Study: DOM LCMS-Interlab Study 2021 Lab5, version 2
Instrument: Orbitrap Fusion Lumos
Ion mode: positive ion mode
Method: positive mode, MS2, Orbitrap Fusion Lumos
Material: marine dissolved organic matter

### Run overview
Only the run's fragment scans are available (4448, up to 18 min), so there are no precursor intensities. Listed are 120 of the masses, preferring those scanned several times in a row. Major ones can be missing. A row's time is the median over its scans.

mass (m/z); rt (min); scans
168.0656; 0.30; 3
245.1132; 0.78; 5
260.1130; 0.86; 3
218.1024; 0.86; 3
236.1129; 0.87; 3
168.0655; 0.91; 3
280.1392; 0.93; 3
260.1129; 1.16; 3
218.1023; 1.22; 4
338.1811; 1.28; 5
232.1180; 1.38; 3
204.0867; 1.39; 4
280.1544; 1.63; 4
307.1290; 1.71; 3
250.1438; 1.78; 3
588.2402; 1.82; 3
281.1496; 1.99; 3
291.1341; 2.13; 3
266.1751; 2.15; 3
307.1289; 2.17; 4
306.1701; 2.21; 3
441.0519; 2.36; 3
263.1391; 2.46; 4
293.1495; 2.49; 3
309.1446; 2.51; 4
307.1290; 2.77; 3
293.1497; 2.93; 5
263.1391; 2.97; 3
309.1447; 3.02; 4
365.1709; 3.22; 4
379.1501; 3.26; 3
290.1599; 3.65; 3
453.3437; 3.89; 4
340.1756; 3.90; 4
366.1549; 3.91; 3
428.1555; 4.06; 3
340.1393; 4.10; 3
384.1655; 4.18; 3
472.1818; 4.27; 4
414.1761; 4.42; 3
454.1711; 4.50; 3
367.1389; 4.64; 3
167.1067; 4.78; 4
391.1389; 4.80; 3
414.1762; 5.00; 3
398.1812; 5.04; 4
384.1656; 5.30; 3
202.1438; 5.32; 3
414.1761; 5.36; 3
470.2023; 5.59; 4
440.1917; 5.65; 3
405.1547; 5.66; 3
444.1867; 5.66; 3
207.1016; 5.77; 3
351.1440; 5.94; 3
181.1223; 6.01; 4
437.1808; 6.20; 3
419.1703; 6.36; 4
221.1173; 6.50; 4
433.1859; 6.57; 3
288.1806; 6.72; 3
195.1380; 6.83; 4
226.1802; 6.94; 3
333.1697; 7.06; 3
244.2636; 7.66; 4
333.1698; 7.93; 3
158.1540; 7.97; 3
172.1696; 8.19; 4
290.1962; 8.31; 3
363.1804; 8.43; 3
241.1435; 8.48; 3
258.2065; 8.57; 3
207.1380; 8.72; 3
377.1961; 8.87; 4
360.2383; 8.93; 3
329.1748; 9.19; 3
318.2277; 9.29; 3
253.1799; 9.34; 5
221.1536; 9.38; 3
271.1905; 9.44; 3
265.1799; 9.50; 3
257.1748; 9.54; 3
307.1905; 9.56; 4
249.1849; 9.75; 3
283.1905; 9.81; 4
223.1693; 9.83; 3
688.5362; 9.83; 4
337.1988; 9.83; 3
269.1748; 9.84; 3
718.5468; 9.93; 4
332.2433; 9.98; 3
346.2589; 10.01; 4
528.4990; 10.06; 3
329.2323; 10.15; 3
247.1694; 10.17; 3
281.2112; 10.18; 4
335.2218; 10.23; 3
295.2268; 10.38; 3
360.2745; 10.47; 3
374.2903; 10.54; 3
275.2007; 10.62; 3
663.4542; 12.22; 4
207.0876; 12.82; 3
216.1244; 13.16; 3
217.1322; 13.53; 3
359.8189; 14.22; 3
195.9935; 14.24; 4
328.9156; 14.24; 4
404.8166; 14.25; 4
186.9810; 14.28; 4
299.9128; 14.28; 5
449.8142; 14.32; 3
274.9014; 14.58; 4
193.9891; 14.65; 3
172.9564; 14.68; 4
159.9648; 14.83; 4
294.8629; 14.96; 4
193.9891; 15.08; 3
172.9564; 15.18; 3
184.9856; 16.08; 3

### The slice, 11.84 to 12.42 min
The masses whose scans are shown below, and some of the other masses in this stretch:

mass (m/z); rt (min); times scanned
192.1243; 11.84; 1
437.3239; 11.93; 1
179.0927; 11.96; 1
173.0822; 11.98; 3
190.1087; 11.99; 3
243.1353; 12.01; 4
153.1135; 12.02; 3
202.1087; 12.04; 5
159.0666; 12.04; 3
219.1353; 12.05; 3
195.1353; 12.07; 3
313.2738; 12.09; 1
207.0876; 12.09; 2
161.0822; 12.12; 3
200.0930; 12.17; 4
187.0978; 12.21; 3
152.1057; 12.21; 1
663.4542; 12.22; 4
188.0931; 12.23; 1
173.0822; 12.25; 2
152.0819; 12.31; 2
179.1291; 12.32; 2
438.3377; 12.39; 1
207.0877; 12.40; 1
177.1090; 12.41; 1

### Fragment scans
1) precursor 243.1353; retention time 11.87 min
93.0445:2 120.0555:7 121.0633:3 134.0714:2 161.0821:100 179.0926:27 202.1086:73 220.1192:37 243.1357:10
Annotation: Composition C12H15N6+; not identified further. Another ion of the same compound would help confirm this. Estimated probability 0.98.
Peak formulas, by exact mass: 243.1357 = C12H15N6+ (precursor) | 202.1086 = C10H12N5+ (loss of C2H3N) | 161.0821 = C8H9N4+ (loss of C4H6N2) | 120.0555 = C6H6N3+ (loss of C6H9N3)

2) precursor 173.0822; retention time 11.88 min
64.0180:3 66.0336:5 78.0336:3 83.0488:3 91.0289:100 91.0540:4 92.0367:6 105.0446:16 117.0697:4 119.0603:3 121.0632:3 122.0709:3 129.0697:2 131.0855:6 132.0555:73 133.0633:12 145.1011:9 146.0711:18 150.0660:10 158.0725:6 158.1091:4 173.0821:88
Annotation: Composition C9H9N4+; not identified further. Estimated probability 0.96.
Peak formulas, by exact mass: 173.0821 = C9H9N4+ (precursor) | 146.0711 = C8H8N3+ (loss of HCN) | 133.0633 = C7H7N3+• | 132.0555 = C7H6N3+ (loss of C2H3N) | 105.0446 = C6H5N2+ (loss of C3H4N2) | 91.0540 = C7H7+ (loss of C2H2N4) | 91.0289 = C5H3N2+ (loss of C4H6N2) | 66.0336 = C4H4N+ (loss of C5H5N3)

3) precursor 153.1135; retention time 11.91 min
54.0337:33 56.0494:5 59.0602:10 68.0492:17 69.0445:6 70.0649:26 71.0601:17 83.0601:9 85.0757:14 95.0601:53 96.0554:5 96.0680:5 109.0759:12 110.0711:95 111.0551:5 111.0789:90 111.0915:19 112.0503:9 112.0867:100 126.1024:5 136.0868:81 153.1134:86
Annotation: Composition C7H13N4+; not identified further. Estimated probability 1.00.
Peak formulas, by exact mass: 153.1134 = C7H13N4+ (precursor) | 136.0868 = C7H10N3+ (loss of NH3) | 126.1024 = C6H12N3+ (loss of HCN) | 112.0867 = C5H10N3+ (loss of C2H3N) | 111.0915 = C6H11N2+ (loss of CH2N2) | 110.0711 = C5H8N3+ (loss of C2H5N) | 109.0759 = C6H9N2+ (loss of CH4N2) | 96.0554 = C4H6N3+ (loss of C3H7N) | 95.0601 = C5H7N2+ (loss of C2H6N2) | 85.0757 = C4H9N2+ (loss of C3H4N2) | 83.0601 = C4H7N2+ (loss of C3H6N2) | 71.0601 = C3H7N2+ (loss of C4H6N2) | 70.0649 = C4H8N+ (loss of C3H5N3) | 69.0445 = C3H5N2+ (loss of C4H8N2) | 68.0492 = C4H6N+ (loss of C3H7N3) | 59.0602 = C2H7N2+ (loss of C5H6N2) | 56.0494 = C3H6N+ (loss of C4H7N3) | 54.0337 = C3H4N+ (loss of C4H9N3)

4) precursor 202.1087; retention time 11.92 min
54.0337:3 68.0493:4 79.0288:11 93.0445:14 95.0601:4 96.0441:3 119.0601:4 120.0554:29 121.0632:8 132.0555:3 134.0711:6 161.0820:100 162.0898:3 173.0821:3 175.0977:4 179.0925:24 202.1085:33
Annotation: Composition C10H12N5+; not identified further. Estimated probability 0.99.
Peak formulas, by exact mass: 202.1085 = C10H12N5+ (precursor) | 161.0820 = C8H9N4+ (loss of C2H3N) | 134.0711 = C7H8N3+ (loss of C3H4N2) | 120.0554 = C6H6N3+ (loss of C4H6N2) | 93.0445 = C5H5N2+ (loss of C5H7N3) | 79.0288 = C4H3N2+ (loss of C6H9N3) | 68.0493 = C4H6N+ (loss of C6H6N4)

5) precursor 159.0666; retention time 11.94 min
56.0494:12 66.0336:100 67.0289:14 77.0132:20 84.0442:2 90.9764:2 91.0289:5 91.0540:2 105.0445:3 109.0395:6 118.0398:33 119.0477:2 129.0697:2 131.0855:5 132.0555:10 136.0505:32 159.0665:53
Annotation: Composition C8H7N4+; not identified further. Estimated probability 0.94.
Peak formulas, by exact mass: 159.0665 = C8H7N4+ (precursor) | 132.0555 = C7H6N3+ (loss of HCN) | 118.0398 = C6H4N3+ (loss of C2H3N) | 91.0289 = C5H3N2+ (loss of C3H4N2) | 77.0132 = C4HN2+ (loss of C4H6N2) | 67.0289 = C3H3N2+ (loss of C5H4N2) | 66.0336 = C4H4N+ (loss of C4H3N3)

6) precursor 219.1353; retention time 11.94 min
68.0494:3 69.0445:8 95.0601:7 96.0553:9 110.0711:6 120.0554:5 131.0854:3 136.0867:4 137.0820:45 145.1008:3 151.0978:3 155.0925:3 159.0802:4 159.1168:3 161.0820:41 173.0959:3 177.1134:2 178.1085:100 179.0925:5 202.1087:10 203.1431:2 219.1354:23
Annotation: Composition C10H15N6+; not identified further. Estimated probability 1.00.
Peak formulas, by exact mass: 219.1354 = C10H15N6+ (precursor) | 202.1087 = C10H12N5+ (loss of NH3) | 178.1085 = C8H12N5+ (loss of C2H3N) | 161.0820 = C8H9N4+ (loss of C2H6N2) | 137.0820 = C6H9N4+ (loss of C4H6N2) | 120.0554 = C6H6N3+ (loss of C4H9N3) | 110.0711 = C5H8N3+ (loss of C5H7N3) | 96.0553 = C4H6N3+ (loss of C6H9N3) | 95.0601 = C5H7N2+ (loss of C5H8N4) | 69.0445 = C3H5N2+ (loss of C7H10N4)

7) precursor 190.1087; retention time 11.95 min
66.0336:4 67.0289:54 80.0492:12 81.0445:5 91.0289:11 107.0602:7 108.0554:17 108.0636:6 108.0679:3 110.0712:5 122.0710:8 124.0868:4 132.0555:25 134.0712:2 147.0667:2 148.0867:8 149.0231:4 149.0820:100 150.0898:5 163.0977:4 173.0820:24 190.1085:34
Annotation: Composition C9H12N5+; not identified further. Estimated probability 0.99.
Peak formulas, by exact mass: 190.1085 = C9H12N5+ (precursor) | 173.0820 = C9H9N4+ (loss of NH3) | 149.0820 = C7H9N4+ (loss of C2H3N) | 148.0867 = C8H10N3+ (loss of CH2N2) | 132.0555 = C7H6N3+ (loss of C2H6N2) | 122.0710 = C6H8N3+ (loss of C3H4N2) | 110.0712 = C5H8N3+ (loss of C4H4N2) | 108.0554 = C5H6N3+ (loss of C4H6N2) | 107.0602 = C6H7N2+ (loss of C3H5N3) | 91.0289 = C5H3N2+ (loss of C4H9N3) | 81.0445 = C4H5N2+ (loss of C5H7N3) | 80.0492 = C5H6N+ (loss of C4H6N4) | 67.0289 = C3H3N2+ (loss of C6H9N3) | 66.0336 = C4H4N+ (loss of C5H8N4)

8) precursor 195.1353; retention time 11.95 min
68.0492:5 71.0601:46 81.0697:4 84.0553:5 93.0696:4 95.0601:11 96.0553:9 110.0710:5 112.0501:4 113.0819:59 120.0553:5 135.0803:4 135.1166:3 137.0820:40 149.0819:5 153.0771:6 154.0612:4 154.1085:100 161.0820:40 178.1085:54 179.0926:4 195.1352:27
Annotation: Composition C8H15N6+; not identified further. Estimated probability 0.99.
Peak formulas, by exact mass: 195.1352 = C8H15N6+ (precursor) | 178.1085 = C8H12N5+ (loss of NH3) | 154.1085 = C6H12N5+ (loss of C2H3N) | 149.0819 = C7H9N4+ (loss of CH6N2) | 137.0820 = C6H9N4+ (loss of C2H6N2) | 120.0553 = C6H6N3+ (loss of C2H9N3) | 113.0819 = C4H9N4+ (loss of C4H6N2) | 110.0710 = C5H8N3+ (loss of C3H7N3) | 96.0553 = C4H6N3+ (loss of C4H9N3) | 95.0601 = C5H7N2+ (loss of C3H8N4) | 84.0553 = C3H6N3+ (loss of C5H9N3) | 71.0601 = C3H7N2+ (loss of C5H8N4) | 68.0492 = C4H6N+ (loss of C4H9N5)

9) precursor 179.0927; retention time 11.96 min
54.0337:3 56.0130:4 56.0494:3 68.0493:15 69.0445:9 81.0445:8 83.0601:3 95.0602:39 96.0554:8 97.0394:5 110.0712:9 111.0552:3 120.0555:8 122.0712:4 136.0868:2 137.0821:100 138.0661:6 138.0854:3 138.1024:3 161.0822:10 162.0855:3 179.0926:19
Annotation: Composition C8H11N4O+; not identified further. Estimated probability 1.00.
Peak formulas, by exact mass: 179.0926 = C8H11N4O+ (precursor) | 161.0822 = C8H9N4+ (loss of H2O) | 138.0661 = C6H8N3O+ (loss of C2H3N) | 137.0821 = C6H9N4+ (loss of C2H2O) | 120.0555 = C6H6N3+ (loss of C2H5NO) | 110.0712 = C5H8N3+ (loss of C3H3NO) | 97.0394 = C4H5N2O+ (loss of C4H6N2) | 96.0554 = C4H6N3+ (loss of C4H5NO) | 95.0602 = C5H7N2+ (loss of C3H4N2O) | 81.0445 = C4H5N2+ (loss of C4H6N2O) | 69.0445 = C3H5N2+ (loss of C5H6N2O) | 68.0493 = C4H6N+ (loss of C4H5N3O) | 56.0130 = C2H2NO+ (loss of C6H9N3)

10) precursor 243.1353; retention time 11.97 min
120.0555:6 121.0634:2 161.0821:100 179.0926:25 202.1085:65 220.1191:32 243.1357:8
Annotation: Composition C12H15N6+; not identified further. Another ion of the same compound would help confirm this. Estimated probability 0.98.
Peak formulas, by exact mass: 243.1357 = C12H15N6+ (precursor) | 202.1085 = C10H12N5+ (loss of C2H3N) | 161.0821 = C8H9N4+ (loss of C4H6N2) | 120.0555 = C6H6N3+ (loss of C6H9N3)

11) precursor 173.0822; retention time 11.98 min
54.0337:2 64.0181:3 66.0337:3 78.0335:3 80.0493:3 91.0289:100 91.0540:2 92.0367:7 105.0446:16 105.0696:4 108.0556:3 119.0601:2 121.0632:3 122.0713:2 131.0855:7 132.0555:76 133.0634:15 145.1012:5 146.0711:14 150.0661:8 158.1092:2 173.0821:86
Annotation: Composition C9H9N4+; not identified further. Estimated probability 0.96.
Peak formulas, by exact mass: 173.0821 = C9H9N4+ (precursor) | 146.0711 = C8H8N3+ (loss of HCN) | 133.0634 = C7H7N3+• | 132.0555 = C7H6N3+ (loss of C2H3N) | 105.0446 = C6H5N2+ (loss of C3H4N2) | 91.0289 = C5H3N2+ (loss of C4H6N2)

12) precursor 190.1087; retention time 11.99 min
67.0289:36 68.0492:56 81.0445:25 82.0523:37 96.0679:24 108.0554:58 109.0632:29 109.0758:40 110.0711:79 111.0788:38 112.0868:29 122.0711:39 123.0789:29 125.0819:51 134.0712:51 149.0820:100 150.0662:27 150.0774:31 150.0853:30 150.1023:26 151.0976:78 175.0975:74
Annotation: Composition C9H12N5+; not identified further. This scan alone may not settle the call. Estimated probability 0.97.
Peak formulas, by exact mass: 151.0976 = C7H11N4+ (loss of C2HN) | 150.1023 = C8H12N3+ (loss of CN2) | 150.0774 = C6H8N5+ (loss of C3H4) | 149.0820 = C7H9N4+ (loss of C2H3N) | 134.0712 = C7H8N3+ (loss of C2H4N2) | 125.0819 = C5H9N4+ (loss of C4H3N) | 123.0789 = C6H9N3+• | 122.0711 = C6H8N3+ (loss of C3H4N2) | 112.0868 = C5H10N3+ (loss of C4H2N2) | 110.0711 = C5H8N3+ (loss of C4H4N2) | 109.0758 = C6H9N2+ (loss of C3H3N3) | 109.0632 = C5H7N3+• | 108.0554 = C5H6N3+ (loss of C4H6N2) | 81.0445 = C4H5N2+ (loss of C5H7N3) | 68.0492 = C4H6N+ (loss of C5H6N4) | 67.0289 = C3H3N2+ (loss of C6H9N3)

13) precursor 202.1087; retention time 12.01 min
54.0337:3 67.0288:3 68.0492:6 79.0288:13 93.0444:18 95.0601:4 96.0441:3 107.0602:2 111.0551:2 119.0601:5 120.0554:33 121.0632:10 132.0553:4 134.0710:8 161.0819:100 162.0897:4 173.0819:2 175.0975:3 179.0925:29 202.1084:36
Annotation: Composition C10H12N5+; not identified further. Estimated probability 1.00.
Peak formulas, by exact mass: 202.1084 = C10H12N5+ (precursor) | 161.0819 = C8H9N4+ (loss of C2H3N) | 134.0710 = C7H8N3+ (loss of C3H4N2) | 120.0554 = C6H6N3+ (loss of C4H6N2) | 119.0601 = C7H7N2+ (loss of C3H5N3) | 95.0601 = C5H7N2+ (loss of C5H5N3) | 93.0444 = C5H5N2+ (loss of C5H7N3) | 79.0288 = C4H3N2+ (loss of C6H9N3) | 68.0492 = C4H6N+ (loss of C6H6N4)

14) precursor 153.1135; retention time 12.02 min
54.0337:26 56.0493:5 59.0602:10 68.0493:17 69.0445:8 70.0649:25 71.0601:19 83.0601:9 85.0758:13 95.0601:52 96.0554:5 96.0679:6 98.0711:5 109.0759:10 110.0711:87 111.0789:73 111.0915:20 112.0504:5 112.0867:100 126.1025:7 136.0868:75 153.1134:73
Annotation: Composition C7H13N4+; not identified further. Estimated probability 1.00.
Peak formulas, by exact mass: 153.1134 = C7H13N4+ (precursor) | 136.0868 = C7H10N3+ (loss of NH3) | 126.1025 = C6H12N3+ (loss of HCN) | 112.0867 = C5H10N3+ (loss of C2H3N) | 111.0915 = C6H11N2+ (loss of CH2N2) | 110.0711 = C5H8N3+ (loss of C2H5N) | 109.0759 = C6H9N2+ (loss of CH4N2) | 98.0711 = C4H8N3+ (loss of C3H5N) | 96.0554 = C4H6N3+ (loss of C3H7N) | 95.0601 = C5H7N2+ (loss of C2H6N2) | 85.0758 = C4H9N2+ (loss of C3H4N2) | 83.0601 = C4H7N2+ (loss of C3H6N2) | 71.0601 = C3H7N2+ (loss of C4H6N2) | 70.0649 = C4H8N+ (loss of C3H5N3) | 69.0445 = C3H5N2+ (loss of C4H8N2) | 68.0493 = C4H6N+ (loss of C3H7N3) | 59.0602 = C2H7N2+ (loss of C5H6N2) | 56.0493 = C3H6N+ (loss of C4H7N3) | 54.0337 = C3H4N+ (loss of C4H9N3)

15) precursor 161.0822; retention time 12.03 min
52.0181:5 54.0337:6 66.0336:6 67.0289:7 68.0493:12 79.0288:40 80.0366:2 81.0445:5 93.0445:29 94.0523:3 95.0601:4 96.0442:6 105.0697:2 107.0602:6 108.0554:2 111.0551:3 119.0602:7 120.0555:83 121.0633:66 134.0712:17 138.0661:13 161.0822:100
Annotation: Composition C8H9N4+; not identified further. Estimated probability 1.00.
Peak formulas, by exact mass: 161.0822 = C8H9N4+ (precursor) | 134.0712 = C7H8N3+ (loss of HCN) | 121.0633 = C6H7N3+• | 120.0555 = C6H6N3+ (loss of C2H3N) | 119.0602 = C7H7N2+ (loss of CH2N2) | 107.0602 = C6H7N2+ (loss of C2H2N2) | 95.0601 = C5H7N2+ (loss of C3H2N2) | 93.0445 = C5H5N2+ (loss of C3H4N2) | 81.0445 = C4H5N2+ (loss of C4H4N2) | 79.0288 = C4H3N2+ (loss of C4H6N2) | 68.0493 = C4H6N+ (loss of C4H3N3) | 67.0289 = C3H3N2+ (loss of C5H6N2) | 66.0336 = C4H4N+ (loss of C4H5N3) | 54.0337 = C3H4N+ (loss of C5H5N3) | 52.0181 = C3H2N+ (loss of C5H7N3)

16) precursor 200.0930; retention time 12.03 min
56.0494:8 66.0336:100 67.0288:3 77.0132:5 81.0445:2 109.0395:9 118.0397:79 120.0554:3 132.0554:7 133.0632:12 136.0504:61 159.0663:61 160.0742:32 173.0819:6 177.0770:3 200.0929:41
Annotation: Composition C10H10N5+; not identified further. Estimated probability 1.00.
Peak formulas, by exact mass: 200.0929 = C10H10N5+ (precursor) | 173.0819 = C9H9N4+ (loss of HCN) | 160.0742 = C8H8N4+• | 159.0663 = C8H7N4+ (loss of C2H3N) | 133.0632 = C7H7N3+• | 132.0554 = C7H6N3+ (loss of C3H4N2) | 118.0397 = C6H4N3+ (loss of C4H6N2) | 77.0132 = C4HN2+ (loss of C6H9N3) | 66.0336 = C4H4N+ (loss of C6H6N4) | 56.0494 = C3H6N+ (loss of C7H4N4)

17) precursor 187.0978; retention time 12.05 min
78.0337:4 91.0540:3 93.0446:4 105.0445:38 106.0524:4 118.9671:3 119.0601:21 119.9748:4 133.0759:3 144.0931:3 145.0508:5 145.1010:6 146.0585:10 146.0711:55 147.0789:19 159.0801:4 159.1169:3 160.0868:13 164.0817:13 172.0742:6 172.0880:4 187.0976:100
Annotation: Composition C10H11N4+; not identified further. Estimated probability 0.99.
Peak formulas, by exact mass: 187.0976 = C10H11N4+ (precursor) | 172.0742 = C9H8N4+• | 160.0868 = C9H10N3+ (loss of HCN) | 147.0789 = C8H9N3+• | 146.0711 = C8H8N3+ (loss of C2H3N) | 146.0585 = C7H6N4+• | 145.0508 = C7H5N4+ (loss of C3H6) | 133.0759 = C8H9N2+ (loss of C2H2N2) | 119.0601 = C7H7N2+ (loss of C3H4N2) | 105.0445 = C6H5N2+ (loss of C4H6N2) | 93.0446 = C5H5N2+ (loss of C5H6N2) | 91.0540 = C7H7+ (loss of C3H4N4) | 78.0337 = C5H4N+ (loss of C5H7N3)

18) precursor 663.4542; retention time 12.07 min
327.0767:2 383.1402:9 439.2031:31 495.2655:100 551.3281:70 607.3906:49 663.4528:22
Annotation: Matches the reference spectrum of Tris(2,4-di-tert-butylphenyl)phosphate. Formula C42H63O4P, ion [M+H]+, structure CC(C)(C)c1ccc(OP(=O)(Oc2ccc(C(C)(C)C)cc2C(C)(C)C)Oc2ccc(C(C)(C)C)cc2C(C)(C)C)c(C(C)(C)C)c1. No standard was run, so an isomer is possible.
Peak formulas, by exact mass: 663.4528 = C42H64O4P+ (precursor) | 607.3906 = C38H56O4P+ (loss of C4H8) | 551.3281 = C34H48O4P+ (loss of C8H16) | 495.2655 = C30H40O4P+ (loss of C12H24) | 439.2031 = C26H32O4P+ | 383.1402 = C22H24O4P+

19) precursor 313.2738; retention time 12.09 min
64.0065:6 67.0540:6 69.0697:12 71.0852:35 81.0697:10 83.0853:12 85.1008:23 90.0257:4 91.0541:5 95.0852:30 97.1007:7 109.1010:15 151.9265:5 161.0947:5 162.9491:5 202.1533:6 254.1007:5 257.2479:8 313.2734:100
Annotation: Probably MG 16:0, C19H38O4, as [M+H-H2O]+. Estimated probability 0.75.
Peak formulas, by exact mass: 313.2734 = C19H37O3+ (precursor) | 257.2479 = C16H33O2+ (loss of C3H4O) | 109.1010 = C8H13+ | 97.1007 = C7H13+ | 95.0852 = C7H11+ | 91.0541 = C7H7+ | 85.1008 = C6H13+ | 83.0853 = C6H11+ | 81.0697 = C6H9+ | 71.0852 = C5H11+ | 69.0697 = C5H9+ | 67.0540 = C5H7+

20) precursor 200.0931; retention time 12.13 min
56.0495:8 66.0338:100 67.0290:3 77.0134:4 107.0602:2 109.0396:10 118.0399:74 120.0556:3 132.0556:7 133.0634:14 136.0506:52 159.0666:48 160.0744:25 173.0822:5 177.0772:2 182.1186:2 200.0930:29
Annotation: Composition C10H10N5+; not identified further. Estimated probability 1.00.
Peak formulas, by exact mass: 200.0930 = C10H10N5+ (precursor) | 173.0822 = C9H9N4+ (loss of HCN) | 160.0744 = C8H8N4+• | 159.0666 = C8H7N4+ (loss of C2H3N) | 133.0634 = C7H7N3+• | 132.0556 = C7H6N3+ (loss of C3H4N2) | 118.0399 = C6H4N3+ (loss of C4H6N2) | 77.0134 = C4HN2+ (loss of C6H9N3) | 66.0338 = C4H4N+ (loss of C6H6N4) | 56.0495 = C3H6N+ (loss of C7H4N4)

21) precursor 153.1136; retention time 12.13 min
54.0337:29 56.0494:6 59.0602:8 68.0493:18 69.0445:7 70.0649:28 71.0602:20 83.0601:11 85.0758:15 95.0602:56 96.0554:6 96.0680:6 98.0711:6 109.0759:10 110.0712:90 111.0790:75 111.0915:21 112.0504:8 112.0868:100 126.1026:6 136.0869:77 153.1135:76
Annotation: Composition C7H13N4+; not identified further. Estimated probability 0.98.
Peak formulas, by exact mass: 153.1135 = C7H13N4+ (precursor) | 136.0869 = C7H10N3+ (loss of NH3) | 126.1026 = C6H12N3+ (loss of HCN) | 112.0868 = C5H10N3+ (loss of C2H3N) | 111.0915 = C6H11N2+ (loss of CH2N2) | 110.0712 = C5H8N3+ (loss of C2H5N) | 109.0759 = C6H9N2+ (loss of CH4N2) | 98.0711 = C4H8N3+ (loss of C3H5N) | 96.0554 = C4H6N3+ (loss of C3H7N) | 95.0602 = C5H7N2+ (loss of C2H6N2) | 85.0758 = C4H9N2+ (loss of C3H4N2) | 83.0601 = C4H7N2+ (loss of C3H6N2) | 71.0602 = C3H7N2+ (loss of C4H6N2) | 70.0649 = C4H8N+ (loss of C3H5N3) | 69.0445 = C3H5N2+ (loss of C4H8N2) | 68.0493 = C4H6N+ (loss of C3H7N3) | 59.0602 = C2H7N2+ (loss of C5H6N2) | 56.0494 = C3H6N+ (loss of C4H7N3) | 54.0337 = C3H4N+ (loss of C4H9N3)

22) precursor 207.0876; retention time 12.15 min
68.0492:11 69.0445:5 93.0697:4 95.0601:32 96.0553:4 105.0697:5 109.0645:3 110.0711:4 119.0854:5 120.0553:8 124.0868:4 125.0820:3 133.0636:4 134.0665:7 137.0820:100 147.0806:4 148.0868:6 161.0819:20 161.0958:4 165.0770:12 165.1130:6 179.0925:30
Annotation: Composition C9H11N4O2+; not identified further. Estimated probability 0.99.
Peak formulas, by exact mass: 179.0925 = C8H11N4O+ (loss of CO) | 165.0770 = C7H9N4O+ (loss of C2H2O) | 161.0819 = C8H9N4+ (loss of CH2O2) | 148.0868 = C8H10N3+ (loss of CHNO2) | 137.0820 = C6H9N4+ (loss of C3H2O2) | 120.0553 = C6H6N3+ (loss of C3H5NO2) | 110.0711 = C5H8N3+ (loss of C4H3NO2) | 96.0553 = C4H6N3+ (loss of C5H5NO2) | 95.0601 = C5H7N2+ (loss of C4H4N2O2) | 69.0445 = C3H5N2+ (loss of C6H6N2O2) | 68.0492 = C4H6N+ (loss of C5H5N3O2)

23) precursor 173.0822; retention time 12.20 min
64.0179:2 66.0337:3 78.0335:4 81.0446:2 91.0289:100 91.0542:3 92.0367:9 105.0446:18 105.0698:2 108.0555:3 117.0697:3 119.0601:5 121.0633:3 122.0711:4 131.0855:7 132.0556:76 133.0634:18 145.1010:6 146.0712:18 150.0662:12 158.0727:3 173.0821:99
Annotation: Composition C9H9N4+; not identified further. Estimated probability 0.96.
Peak formulas, by exact mass: 173.0821 = C9H9N4+ (precursor) | 146.0712 = C8H8N3+ (loss of HCN) | 133.0634 = C7H7N3+• | 132.0556 = C7H6N3+ (loss of C2H3N) | 119.0601 = C7H7N2+ (loss of C2H2N2) | 105.0446 = C6H5N2+ (loss of C3H4N2) | 91.0289 = C5H3N2+ (loss of C4H6N2)

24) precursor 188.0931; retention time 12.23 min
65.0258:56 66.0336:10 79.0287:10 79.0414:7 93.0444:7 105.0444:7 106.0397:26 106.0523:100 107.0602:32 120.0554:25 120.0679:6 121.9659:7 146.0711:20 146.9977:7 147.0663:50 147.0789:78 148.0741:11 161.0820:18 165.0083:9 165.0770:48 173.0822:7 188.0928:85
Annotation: Composition C9H10N5+; not identified further. Estimated probability 0.98.
Peak formulas, by exact mass: 188.0928 = C9H10N5+ (precursor) | 161.0820 = C8H9N4+ (loss of HCN) | 148.0741 = C7H8N4+• | 147.0789 = C8H9N3+• | 147.0663 = C7H7N4+ (loss of C2H3N) | 146.0711 = C8H8N3+ (loss of CH2N2) | 120.0554 = C6H6N3+ (loss of C3H4N2) | 107.0602 = C6H7N2+ (loss of C3H3N3) | 106.0523 = C6H6N2+• | 106.0397 = C5H4N3+ (loss of C4H6N2) | 105.0444 = C6H5N2+ (loss of C3H5N3) | 93.0444 = C5H5N2+ (loss of C4H5N3) | 79.0287 = C4H3N2+ (loss of C5H7N3) | 66.0336 = C4H4N+ (loss of C5H6N4) | 65.0258 = C4H3N+•

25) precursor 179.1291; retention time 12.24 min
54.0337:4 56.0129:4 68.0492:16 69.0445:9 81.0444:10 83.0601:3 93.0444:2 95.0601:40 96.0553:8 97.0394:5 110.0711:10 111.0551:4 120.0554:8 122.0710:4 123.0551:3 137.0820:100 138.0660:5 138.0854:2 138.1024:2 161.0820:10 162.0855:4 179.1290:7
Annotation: Composition C9H15N4+; not identified further. Estimated probability 0.98.
Peak formulas, by exact mass: 179.1290 = C9H15N4+ (precursor) | 137.0820 = C6H9N4+ (loss of C3H6) | 120.0554 = C6H6N3+ (loss of C3H9N) | 110.0711 = C5H8N3+ (loss of C4H7N) | 96.0553 = C4H6N3+ (loss of C5H9N) | 95.0601 = C5H7N2+ (loss of C4H8N2) | 81.0444 = C4H5N2+ (loss of C5H10N2) | 69.0445 = C3H5N2+ (loss of C6H10N2) | 68.0492 = C4H6N+ (loss of C5H9N3)

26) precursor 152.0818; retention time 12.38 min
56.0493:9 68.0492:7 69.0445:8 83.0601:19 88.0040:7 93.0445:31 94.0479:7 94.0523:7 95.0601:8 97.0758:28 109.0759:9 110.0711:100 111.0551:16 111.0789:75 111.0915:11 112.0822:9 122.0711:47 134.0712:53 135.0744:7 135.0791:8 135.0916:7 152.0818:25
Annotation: Composition C7H10N3O+; not identified further. Estimated probability 1.00.
Peak formulas, by exact mass: 152.0818 = C7H10N3O+ (precursor) | 134.0712 = C7H8N3+ (loss of H2O) | 122.0711 = C6H8N3+ (loss of CH2O) | 111.0551 = C5H7N2O+ (loss of C2H3N) | 110.0711 = C5H8N3+ (loss of C2H2O) | 109.0759 = C6H9N2+ (loss of HNCO) | 97.0758 = C5H9N2+ (loss of C2HNO) | 95.0601 = C5H7N2+ (loss of C2H3NO) | 93.0445 = C5H5N2+ (loss of C2H5NO) | 83.0601 = C4H7N2+ (loss of C3H3NO) | 69.0445 = C3H5N2+ (loss of C4H5NO) | 68.0492 = C4H6N+ (loss of C3H4N2O) | 56.0493 = C3H6N+ (loss of C4H4N2O)

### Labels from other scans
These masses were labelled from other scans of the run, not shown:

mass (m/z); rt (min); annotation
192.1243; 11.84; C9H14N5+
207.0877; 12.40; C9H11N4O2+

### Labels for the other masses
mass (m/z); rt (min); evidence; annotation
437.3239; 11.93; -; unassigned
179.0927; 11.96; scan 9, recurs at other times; C8H11N4O+ (perhaps background, or a peak's tail)
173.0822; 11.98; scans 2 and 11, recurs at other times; C9H9N4+ (perhaps background, or a peak's tail)
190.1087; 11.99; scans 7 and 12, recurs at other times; C9H12N5+ (perhaps background, or a peak's tail)
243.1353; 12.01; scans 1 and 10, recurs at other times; probably C12H15N6+ (perhaps background, or a peak's tail)
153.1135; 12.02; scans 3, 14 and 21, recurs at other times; C7H13N4+ (perhaps background, or a peak's tail)
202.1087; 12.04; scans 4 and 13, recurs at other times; C10H12N5+ (perhaps background, or a peak's tail)
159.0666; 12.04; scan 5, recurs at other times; C8H7N4+ (perhaps background, or a peak's tail)
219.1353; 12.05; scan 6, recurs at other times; C10H15N6+ (perhaps background, or a peak's tail)
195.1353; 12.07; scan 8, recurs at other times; C8H15N6+ (perhaps background, or a peak's tail)
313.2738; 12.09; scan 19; likely MG 16:0, C19H38O4 [M+H-H2O]+
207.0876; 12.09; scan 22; C9H11N4O2+
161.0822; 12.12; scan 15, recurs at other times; C8H9N4+ (perhaps background, or a peak's tail)
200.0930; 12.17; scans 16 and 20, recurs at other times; C10H10N5+ (perhaps background, or a peak's tail)
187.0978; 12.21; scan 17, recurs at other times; C10H11N4+ (perhaps background, or a peak's tail)
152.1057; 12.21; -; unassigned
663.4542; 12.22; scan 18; putatively Tris(2,4-di-tert-butylphenyl)phosphate, C42H63O4P [M+H]+, usually a lab contaminant
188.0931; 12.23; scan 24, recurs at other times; C9H10N5+ (perhaps background, or a peak's tail)
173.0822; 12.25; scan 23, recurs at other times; C9H9N4+ (perhaps background, or a peak's tail)
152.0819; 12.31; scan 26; C7H10N3O+
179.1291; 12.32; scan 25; C9H15N4+
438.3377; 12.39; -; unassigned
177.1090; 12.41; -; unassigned